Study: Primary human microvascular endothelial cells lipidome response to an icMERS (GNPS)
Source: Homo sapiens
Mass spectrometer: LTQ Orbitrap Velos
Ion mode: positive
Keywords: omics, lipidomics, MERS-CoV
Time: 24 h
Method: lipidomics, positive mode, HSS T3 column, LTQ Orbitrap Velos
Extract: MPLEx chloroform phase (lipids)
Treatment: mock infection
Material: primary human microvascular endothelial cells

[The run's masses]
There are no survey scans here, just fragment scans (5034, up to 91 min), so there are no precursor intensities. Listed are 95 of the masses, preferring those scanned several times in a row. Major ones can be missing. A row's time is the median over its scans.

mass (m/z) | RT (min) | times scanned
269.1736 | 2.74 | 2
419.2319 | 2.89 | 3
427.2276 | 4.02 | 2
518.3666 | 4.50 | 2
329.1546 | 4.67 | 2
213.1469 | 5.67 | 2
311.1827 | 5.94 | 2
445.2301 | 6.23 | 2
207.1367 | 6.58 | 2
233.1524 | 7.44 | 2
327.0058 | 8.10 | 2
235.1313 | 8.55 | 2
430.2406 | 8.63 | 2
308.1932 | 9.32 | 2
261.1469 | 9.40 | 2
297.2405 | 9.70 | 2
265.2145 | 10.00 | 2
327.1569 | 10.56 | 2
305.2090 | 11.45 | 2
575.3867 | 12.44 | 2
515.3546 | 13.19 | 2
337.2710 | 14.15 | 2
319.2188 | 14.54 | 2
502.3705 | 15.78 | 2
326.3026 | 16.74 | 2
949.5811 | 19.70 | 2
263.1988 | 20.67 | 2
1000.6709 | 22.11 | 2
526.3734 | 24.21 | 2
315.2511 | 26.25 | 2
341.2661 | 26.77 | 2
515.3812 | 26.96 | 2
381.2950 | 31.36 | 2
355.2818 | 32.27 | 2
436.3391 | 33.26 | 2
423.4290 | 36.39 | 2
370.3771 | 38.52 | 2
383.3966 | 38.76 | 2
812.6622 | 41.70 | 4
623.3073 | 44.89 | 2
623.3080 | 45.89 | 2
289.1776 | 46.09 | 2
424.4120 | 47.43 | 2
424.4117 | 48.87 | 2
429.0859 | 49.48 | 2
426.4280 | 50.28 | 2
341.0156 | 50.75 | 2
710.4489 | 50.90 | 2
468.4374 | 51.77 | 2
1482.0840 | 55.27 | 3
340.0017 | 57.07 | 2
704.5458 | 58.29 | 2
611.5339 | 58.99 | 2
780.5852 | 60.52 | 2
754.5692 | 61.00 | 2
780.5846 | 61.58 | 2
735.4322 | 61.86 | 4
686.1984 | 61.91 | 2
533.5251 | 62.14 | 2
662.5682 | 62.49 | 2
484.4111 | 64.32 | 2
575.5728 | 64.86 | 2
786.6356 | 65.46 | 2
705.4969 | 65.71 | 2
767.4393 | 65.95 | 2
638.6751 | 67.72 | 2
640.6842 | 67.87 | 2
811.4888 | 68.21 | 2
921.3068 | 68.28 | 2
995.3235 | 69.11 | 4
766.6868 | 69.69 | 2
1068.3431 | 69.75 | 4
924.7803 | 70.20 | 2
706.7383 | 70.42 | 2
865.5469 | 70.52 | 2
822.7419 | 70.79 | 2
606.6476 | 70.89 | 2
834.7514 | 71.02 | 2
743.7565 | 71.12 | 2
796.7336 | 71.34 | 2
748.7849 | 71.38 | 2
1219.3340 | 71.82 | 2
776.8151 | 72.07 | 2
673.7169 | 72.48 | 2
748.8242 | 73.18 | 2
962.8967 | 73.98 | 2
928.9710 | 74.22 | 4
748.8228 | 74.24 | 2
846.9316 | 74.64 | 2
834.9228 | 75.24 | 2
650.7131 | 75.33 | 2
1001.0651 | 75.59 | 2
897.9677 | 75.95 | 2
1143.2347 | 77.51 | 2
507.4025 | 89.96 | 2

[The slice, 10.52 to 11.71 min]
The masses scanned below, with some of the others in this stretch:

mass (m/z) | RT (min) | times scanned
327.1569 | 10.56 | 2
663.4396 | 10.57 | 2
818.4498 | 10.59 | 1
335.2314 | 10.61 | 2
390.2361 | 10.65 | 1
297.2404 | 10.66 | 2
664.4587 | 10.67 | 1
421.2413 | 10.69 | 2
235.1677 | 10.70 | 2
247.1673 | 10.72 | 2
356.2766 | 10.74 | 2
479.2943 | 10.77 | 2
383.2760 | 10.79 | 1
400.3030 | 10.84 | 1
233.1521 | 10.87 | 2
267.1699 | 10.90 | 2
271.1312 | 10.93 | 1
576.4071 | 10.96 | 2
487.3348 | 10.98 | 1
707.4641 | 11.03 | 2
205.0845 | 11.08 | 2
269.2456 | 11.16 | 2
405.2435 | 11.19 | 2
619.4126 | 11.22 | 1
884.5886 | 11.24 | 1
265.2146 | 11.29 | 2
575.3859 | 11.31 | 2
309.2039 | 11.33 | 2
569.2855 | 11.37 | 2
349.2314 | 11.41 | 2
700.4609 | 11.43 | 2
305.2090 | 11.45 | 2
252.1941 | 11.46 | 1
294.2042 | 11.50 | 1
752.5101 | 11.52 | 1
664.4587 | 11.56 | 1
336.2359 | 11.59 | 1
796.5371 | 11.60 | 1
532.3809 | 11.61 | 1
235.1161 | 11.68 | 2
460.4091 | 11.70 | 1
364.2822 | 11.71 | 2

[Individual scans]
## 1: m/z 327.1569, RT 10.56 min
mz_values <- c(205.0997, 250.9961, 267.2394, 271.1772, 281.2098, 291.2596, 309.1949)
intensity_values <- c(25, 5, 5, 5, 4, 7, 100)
Composition C20H23O4+; not identified further. This scan alone may not settle the call. Some main peaks are unassigned, so the spectrum may be mixed.

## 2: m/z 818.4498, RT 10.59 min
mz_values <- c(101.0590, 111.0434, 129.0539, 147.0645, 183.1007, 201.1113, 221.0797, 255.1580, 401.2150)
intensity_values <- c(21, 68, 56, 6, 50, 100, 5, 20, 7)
Assigned ions: 201.1113 C10H17O4+, 183.1007 C10H15O3+, 129.0539 C6H9O3+, 111.0434 C6H7O2+. [M+NH4]+ of C40H64O16; best candidate, uncertain: O=C1CCCCC(=O)OCCCCOC(=O)CCCCC(=O)OCCCCOC(=O)CCCCC(=O)OCCCCOC(=O)CCCCC(=O)OCCCCO1. (p = 0.61).
Possible structures for C40H64O16 [M+NH4]+ (probability):
  O=C1CCCCC(=O)OCCCCOC(=O)CCCCC(=O)OCCCCOC(=O)CCCCC(=O)OCCCCOC(=O)CCCCC(=O)OCCCCO1 (0.61)
  other (0.39)

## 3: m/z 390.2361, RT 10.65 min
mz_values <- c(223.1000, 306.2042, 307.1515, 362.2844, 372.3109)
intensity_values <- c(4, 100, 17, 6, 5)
Tentative formulas, best first: C21H32N3O4+ 0.42.

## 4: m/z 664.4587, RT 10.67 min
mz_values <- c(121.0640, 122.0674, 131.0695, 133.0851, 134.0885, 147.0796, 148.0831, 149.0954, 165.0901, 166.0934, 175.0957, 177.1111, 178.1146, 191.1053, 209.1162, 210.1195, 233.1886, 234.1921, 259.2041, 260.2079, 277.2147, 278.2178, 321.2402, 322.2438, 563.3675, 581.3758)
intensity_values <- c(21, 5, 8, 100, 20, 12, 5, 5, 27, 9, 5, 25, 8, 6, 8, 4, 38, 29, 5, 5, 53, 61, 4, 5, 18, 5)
Tentatively Oxtoxynol-10, CC(C)(C)CC(C)(C)c1ccc(OCCOCCOCCOCCOCCOCCOCCOCCOCCOCCO)cc1 or a related isomer (C34H62O11, [M+NH4]+). (p = 0.51). Likely class: Benzene and substituted derivatives.
Possible structures for C34H62O11 [M+NH4]+ (probability):
  Oxtoxynol-10, CC(C)(C)CC(C)(C)c1ccc(OCCOCCOCCOCCOCCOCCOCCOCCOCCOCCO)cc1 (0.36)
  CCCCCCCCc1ccc(OCCOCCOCCOCCOCCOCCOCCOCCOCCOCCO)cc1 (0.08)
  CCCCCC(C)(C)c1ccc(OCCOCCOCCOCCOCCOCCOCCOCCOCCOCCO)cc1 (0.05)
  other (0.51)

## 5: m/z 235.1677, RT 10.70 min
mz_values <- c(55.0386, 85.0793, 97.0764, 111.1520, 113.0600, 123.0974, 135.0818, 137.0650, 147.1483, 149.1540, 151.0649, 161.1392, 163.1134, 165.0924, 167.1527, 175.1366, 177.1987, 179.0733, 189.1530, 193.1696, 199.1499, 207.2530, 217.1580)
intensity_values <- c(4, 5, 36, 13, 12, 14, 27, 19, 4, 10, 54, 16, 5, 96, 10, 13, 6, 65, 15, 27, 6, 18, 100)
Neutral losses: H2O to 217.1580. Composition C15H23O2+; not identified further. Some main peaks are unassigned, so the spectrum may be mixed.

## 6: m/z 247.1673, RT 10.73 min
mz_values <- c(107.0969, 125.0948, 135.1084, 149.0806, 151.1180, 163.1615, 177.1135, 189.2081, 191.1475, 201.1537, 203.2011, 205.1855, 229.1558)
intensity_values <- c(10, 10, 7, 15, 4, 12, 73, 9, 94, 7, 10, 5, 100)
Composition C16H23O2+; not identified further. This scan alone may not settle the call. Some main peaks are unassigned, so the spectrum may be mixed.

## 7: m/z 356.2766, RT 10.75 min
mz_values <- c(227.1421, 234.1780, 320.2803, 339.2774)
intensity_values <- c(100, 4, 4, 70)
Composition C20H38NO4+; not identified further. This scan alone may not settle the call. Some main peaks are unassigned, so the spectrum may be mixed.

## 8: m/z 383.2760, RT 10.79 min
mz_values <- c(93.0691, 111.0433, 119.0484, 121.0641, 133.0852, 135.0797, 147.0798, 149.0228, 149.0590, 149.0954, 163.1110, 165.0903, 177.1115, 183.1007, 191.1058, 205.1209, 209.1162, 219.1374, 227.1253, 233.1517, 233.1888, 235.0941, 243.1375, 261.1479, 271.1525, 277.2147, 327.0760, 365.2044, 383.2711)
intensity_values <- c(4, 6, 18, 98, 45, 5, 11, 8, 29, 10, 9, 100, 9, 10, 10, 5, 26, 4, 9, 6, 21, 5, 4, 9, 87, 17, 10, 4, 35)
[M+H]+ of C22H38O5, probably Triton X-45(n=4), CC(C)(C)CC(C)(C)c1ccc(OCCOCCOCCOCCO)cc1. (p = 0.75). Likely class: Benzene and substituted derivatives.
Possible structures for C22H38O5 [M+H]+ (probability):
  Triton X-45(n=4), CC(C)(C)CC(C)(C)c1ccc(OCCOCCOCCOCCO)cc1 (0.75)
  other (0.25)

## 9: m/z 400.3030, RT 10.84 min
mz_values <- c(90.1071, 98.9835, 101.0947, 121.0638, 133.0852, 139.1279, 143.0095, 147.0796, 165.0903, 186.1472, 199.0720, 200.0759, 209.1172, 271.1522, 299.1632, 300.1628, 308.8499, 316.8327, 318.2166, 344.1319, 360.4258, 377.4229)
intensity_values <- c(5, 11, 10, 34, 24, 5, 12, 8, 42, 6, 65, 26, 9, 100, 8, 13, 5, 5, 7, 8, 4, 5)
Appears at about the same time as scan 8, and together they fit one molecule, C22H38O5, as [M+H]+ there and [M+NH4]+ here. Assigned ions: 271.1522 C14H23O5+, 165.0903 C10H13O2+, 121.0638 C8H9O+. [M+NH4]+ of C22H38O5; best candidate, uncertain: Triton X-45(n=4), CC(C)(C)CC(C)(C)c1ccc(OCCOCCOCCOCCO)cc1. (p = 0.70). Likely class: Benzene and substituted derivatives.
Possible structures for C22H38O5 [M+NH4]+ (probability):
  Triton X-45(n=4), CC(C)(C)CC(C)(C)c1ccc(OCCOCCOCCOCCO)cc1 (0.70)
  other (0.30)

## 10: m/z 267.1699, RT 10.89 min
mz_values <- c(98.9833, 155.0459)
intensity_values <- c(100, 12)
Fragments: 155.0459 C4H12O4P+, 98.9833 H4O4P+. [M+H]+ of C12H27O4P, probably Tributyl phosphate, CCCCOP(=O)(OCCCC)OCCCC. (p = 0.89). Likely class: Organic phosphoric acids and derivatives.
Possible structures for C12H27O4P [M+H]+ (probability):
  Tributyl phosphate, CCCCOP(=O)(OCCCC)OCCCC (0.89)
  other (0.11)

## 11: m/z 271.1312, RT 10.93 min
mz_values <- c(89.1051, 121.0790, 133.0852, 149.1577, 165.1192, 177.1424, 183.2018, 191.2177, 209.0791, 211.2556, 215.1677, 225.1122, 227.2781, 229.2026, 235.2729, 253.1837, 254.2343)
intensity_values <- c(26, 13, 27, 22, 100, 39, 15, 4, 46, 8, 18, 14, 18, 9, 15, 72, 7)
Tentative composition C17H19O3+. This scan alone may not settle the call. Some main peaks are unassigned, so the spectrum may be mixed.

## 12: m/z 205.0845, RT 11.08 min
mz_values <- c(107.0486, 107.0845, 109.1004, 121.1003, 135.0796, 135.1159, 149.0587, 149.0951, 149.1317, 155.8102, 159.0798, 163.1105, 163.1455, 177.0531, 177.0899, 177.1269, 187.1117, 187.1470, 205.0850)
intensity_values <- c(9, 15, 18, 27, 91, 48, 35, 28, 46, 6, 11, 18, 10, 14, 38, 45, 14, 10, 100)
Composition C12H13O3+; not identified further. (p = 0.94)

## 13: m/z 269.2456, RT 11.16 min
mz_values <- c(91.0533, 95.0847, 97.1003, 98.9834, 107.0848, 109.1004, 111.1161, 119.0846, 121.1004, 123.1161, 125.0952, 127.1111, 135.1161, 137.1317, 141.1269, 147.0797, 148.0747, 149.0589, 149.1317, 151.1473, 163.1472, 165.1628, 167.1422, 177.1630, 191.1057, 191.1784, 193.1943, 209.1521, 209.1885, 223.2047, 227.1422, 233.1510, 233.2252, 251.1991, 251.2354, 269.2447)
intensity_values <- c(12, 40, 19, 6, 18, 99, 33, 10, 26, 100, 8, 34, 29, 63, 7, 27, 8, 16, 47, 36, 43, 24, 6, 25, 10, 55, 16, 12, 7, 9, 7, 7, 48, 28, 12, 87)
Composition C17H33O2+; not identified further. (p = 1.00)

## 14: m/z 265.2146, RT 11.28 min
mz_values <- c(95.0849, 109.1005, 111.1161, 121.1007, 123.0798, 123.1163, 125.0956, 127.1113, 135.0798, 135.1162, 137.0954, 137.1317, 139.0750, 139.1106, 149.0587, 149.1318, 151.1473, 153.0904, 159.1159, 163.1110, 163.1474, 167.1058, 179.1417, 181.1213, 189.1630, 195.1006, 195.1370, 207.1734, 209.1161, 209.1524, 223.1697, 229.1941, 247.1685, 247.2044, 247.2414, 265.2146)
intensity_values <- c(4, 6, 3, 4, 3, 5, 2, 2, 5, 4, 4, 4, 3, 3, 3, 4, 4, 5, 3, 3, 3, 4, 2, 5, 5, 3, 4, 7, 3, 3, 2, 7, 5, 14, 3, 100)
Neutral losses: H2O to 247.2044, 2 H2O to 229.1941, C4H8 to 209.1524. Assigned ions: 247.2044 C17H27O+, 229.1941 C17H25+, 207.1734 C14H23O+. Composition C17H29O2+; not identified further. (p = 0.99)

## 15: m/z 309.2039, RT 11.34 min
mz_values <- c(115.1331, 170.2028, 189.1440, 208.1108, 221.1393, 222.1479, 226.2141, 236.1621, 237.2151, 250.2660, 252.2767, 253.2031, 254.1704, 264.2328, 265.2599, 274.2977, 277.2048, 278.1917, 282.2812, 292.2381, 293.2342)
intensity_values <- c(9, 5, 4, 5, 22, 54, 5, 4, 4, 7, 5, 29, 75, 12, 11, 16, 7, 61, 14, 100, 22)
Composition C18H29O4+; not identified further. This scan alone may not settle the call. Some main peaks are unassigned, so the spectrum may be mixed.

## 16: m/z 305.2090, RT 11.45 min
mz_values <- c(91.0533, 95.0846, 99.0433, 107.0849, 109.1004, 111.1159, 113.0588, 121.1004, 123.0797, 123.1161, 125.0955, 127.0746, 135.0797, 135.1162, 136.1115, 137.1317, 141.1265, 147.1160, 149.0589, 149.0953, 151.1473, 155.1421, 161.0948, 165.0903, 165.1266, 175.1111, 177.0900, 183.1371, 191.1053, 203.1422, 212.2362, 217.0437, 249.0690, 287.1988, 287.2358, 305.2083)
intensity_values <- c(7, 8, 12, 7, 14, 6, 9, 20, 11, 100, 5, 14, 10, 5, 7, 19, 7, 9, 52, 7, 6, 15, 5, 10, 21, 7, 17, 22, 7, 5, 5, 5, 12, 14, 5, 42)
Composition C19H29O3+; not identified further. (p = 0.98)

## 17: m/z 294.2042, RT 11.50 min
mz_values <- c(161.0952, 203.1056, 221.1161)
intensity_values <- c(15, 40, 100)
C17H28NO3+; most likely C17H24O3 as [M+NH4]+. No structure assigned. (p = 0.81) Likely class: Benzene and substituted derivatives.

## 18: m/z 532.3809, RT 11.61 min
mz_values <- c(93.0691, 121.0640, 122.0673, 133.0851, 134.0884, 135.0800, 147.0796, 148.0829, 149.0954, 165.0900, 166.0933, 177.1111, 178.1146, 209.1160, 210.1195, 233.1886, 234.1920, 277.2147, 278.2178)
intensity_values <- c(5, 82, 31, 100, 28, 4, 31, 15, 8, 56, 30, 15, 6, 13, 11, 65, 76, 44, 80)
C28H54NO8+; most likely C28H50O8 as [M+NH4]+. No structure assigned. (p = 0.98). Likely class: Benzene and substituted derivatives.
Possible structures for C28H50O8 [M+NH4]+ (probability):
  CC(C)(C)CC(C)(C)c1ccc(OCCOCCOCCOCCOCCOCCOCCO)cc1 (0.53)
  CCCCCC(C)(C)c1ccc(OCCOCCOCCOCCOCCOCCOCCO)cc1 (0.03)
  other (0.44)

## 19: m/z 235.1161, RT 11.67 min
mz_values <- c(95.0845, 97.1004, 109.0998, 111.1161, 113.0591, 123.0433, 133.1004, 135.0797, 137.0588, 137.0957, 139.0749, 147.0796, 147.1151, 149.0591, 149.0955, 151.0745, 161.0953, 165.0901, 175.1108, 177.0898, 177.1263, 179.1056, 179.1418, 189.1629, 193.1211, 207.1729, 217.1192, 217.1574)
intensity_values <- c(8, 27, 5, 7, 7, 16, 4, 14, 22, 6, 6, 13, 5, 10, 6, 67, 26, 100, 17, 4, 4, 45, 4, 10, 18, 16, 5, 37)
By mass alone: 135.0797 C9H11O+, 113.0591 C6H9O2+, 111.1161 C8H15+, 97.1004 C7H13+, 95.0845 C7H11+.

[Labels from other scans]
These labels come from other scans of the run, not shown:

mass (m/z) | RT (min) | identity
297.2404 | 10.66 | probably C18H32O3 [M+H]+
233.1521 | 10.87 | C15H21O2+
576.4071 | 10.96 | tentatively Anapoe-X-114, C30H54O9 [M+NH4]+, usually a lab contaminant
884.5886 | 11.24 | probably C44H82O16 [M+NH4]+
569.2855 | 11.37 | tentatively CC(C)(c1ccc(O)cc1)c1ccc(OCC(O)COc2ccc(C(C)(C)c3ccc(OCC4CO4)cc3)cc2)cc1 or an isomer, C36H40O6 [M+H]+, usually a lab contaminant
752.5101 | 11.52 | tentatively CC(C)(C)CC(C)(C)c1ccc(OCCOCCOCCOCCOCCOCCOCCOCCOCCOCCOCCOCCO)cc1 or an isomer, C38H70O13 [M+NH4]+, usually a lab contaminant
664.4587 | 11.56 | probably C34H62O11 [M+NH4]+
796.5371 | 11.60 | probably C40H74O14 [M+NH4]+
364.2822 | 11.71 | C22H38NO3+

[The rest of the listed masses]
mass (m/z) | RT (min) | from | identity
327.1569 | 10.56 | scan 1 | probably C20H23O4+ (the spectrum may be mixed)
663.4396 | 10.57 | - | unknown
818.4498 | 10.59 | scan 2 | tentatively O=C1CCCCC(=O)OCCCCOC(=O)CCCCC(=O)OCCCCOC(=O)CCCCC(=O)OCCCCOC(=O)CCCCC(=O)OCCCCO1, C40H64O16 [M+NH4]+, usually a lab contaminant
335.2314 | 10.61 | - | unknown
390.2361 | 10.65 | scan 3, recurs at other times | unknown (perhaps background, or a peak's tail)
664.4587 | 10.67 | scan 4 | tentatively Oxtoxynol-10 or an isomer, C34H62O11 [M+NH4]+, usually a lab contaminant
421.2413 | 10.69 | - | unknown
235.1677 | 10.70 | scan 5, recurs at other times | probably C15H23O2+ (the spectrum may be mixed) (perhaps background, or a peak's tail)
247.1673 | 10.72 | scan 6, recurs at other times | probably C16H23O2+ (the spectrum may be mixed) (perhaps background, or a peak's tail)
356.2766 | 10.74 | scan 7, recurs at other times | probably C20H38NO4+ (the spectrum may be mixed) (perhaps background, or a peak's tail)
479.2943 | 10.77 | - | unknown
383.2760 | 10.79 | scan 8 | likely Triton X-45(n=4), C22H38O5 [M+H]+, usually a lab contaminant
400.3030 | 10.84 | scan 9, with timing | probably [M+NH4]+ of the molecule that gives 383.2760 (likely Triton X-45(n=4)), usually a lab contaminant
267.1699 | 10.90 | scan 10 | likely Tributyl phosphate, C12H27O4P [M+H]+, usually a lab contaminant
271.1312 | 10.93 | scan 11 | tentatively C17H19O3+ (the spectrum may be mixed)
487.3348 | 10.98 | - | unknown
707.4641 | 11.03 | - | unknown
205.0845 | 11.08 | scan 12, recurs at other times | C12H13O3+ (perhaps background, or a peak's tail)
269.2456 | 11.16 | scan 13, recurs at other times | C17H33O2+ (perhaps background, or a peak's tail)
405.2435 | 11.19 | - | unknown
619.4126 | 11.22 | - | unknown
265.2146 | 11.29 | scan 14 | C17H29O2+
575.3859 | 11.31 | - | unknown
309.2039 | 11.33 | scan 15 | probably C18H29O4+ (the spectrum may be mixed)
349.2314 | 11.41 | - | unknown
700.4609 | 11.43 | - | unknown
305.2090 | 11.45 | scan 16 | C19H29O3+
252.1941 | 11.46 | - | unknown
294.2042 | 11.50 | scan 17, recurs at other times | probably C17H24O3 [M+NH4]+ (perhaps background, or a peak's tail)
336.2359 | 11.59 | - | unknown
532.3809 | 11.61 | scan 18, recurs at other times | probably C28H50O8 [M+NH4]+ (perhaps background, or a peak's tail)
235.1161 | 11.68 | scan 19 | unknown
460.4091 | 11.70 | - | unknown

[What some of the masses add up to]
- At 10.79 min, 2 masses probably come from one molecule, likely Triton X-45(n=4) (C22H38O5), usually a lab contaminant: 383.2760 [M+H]+ and 400.3030 [M+NH4]+.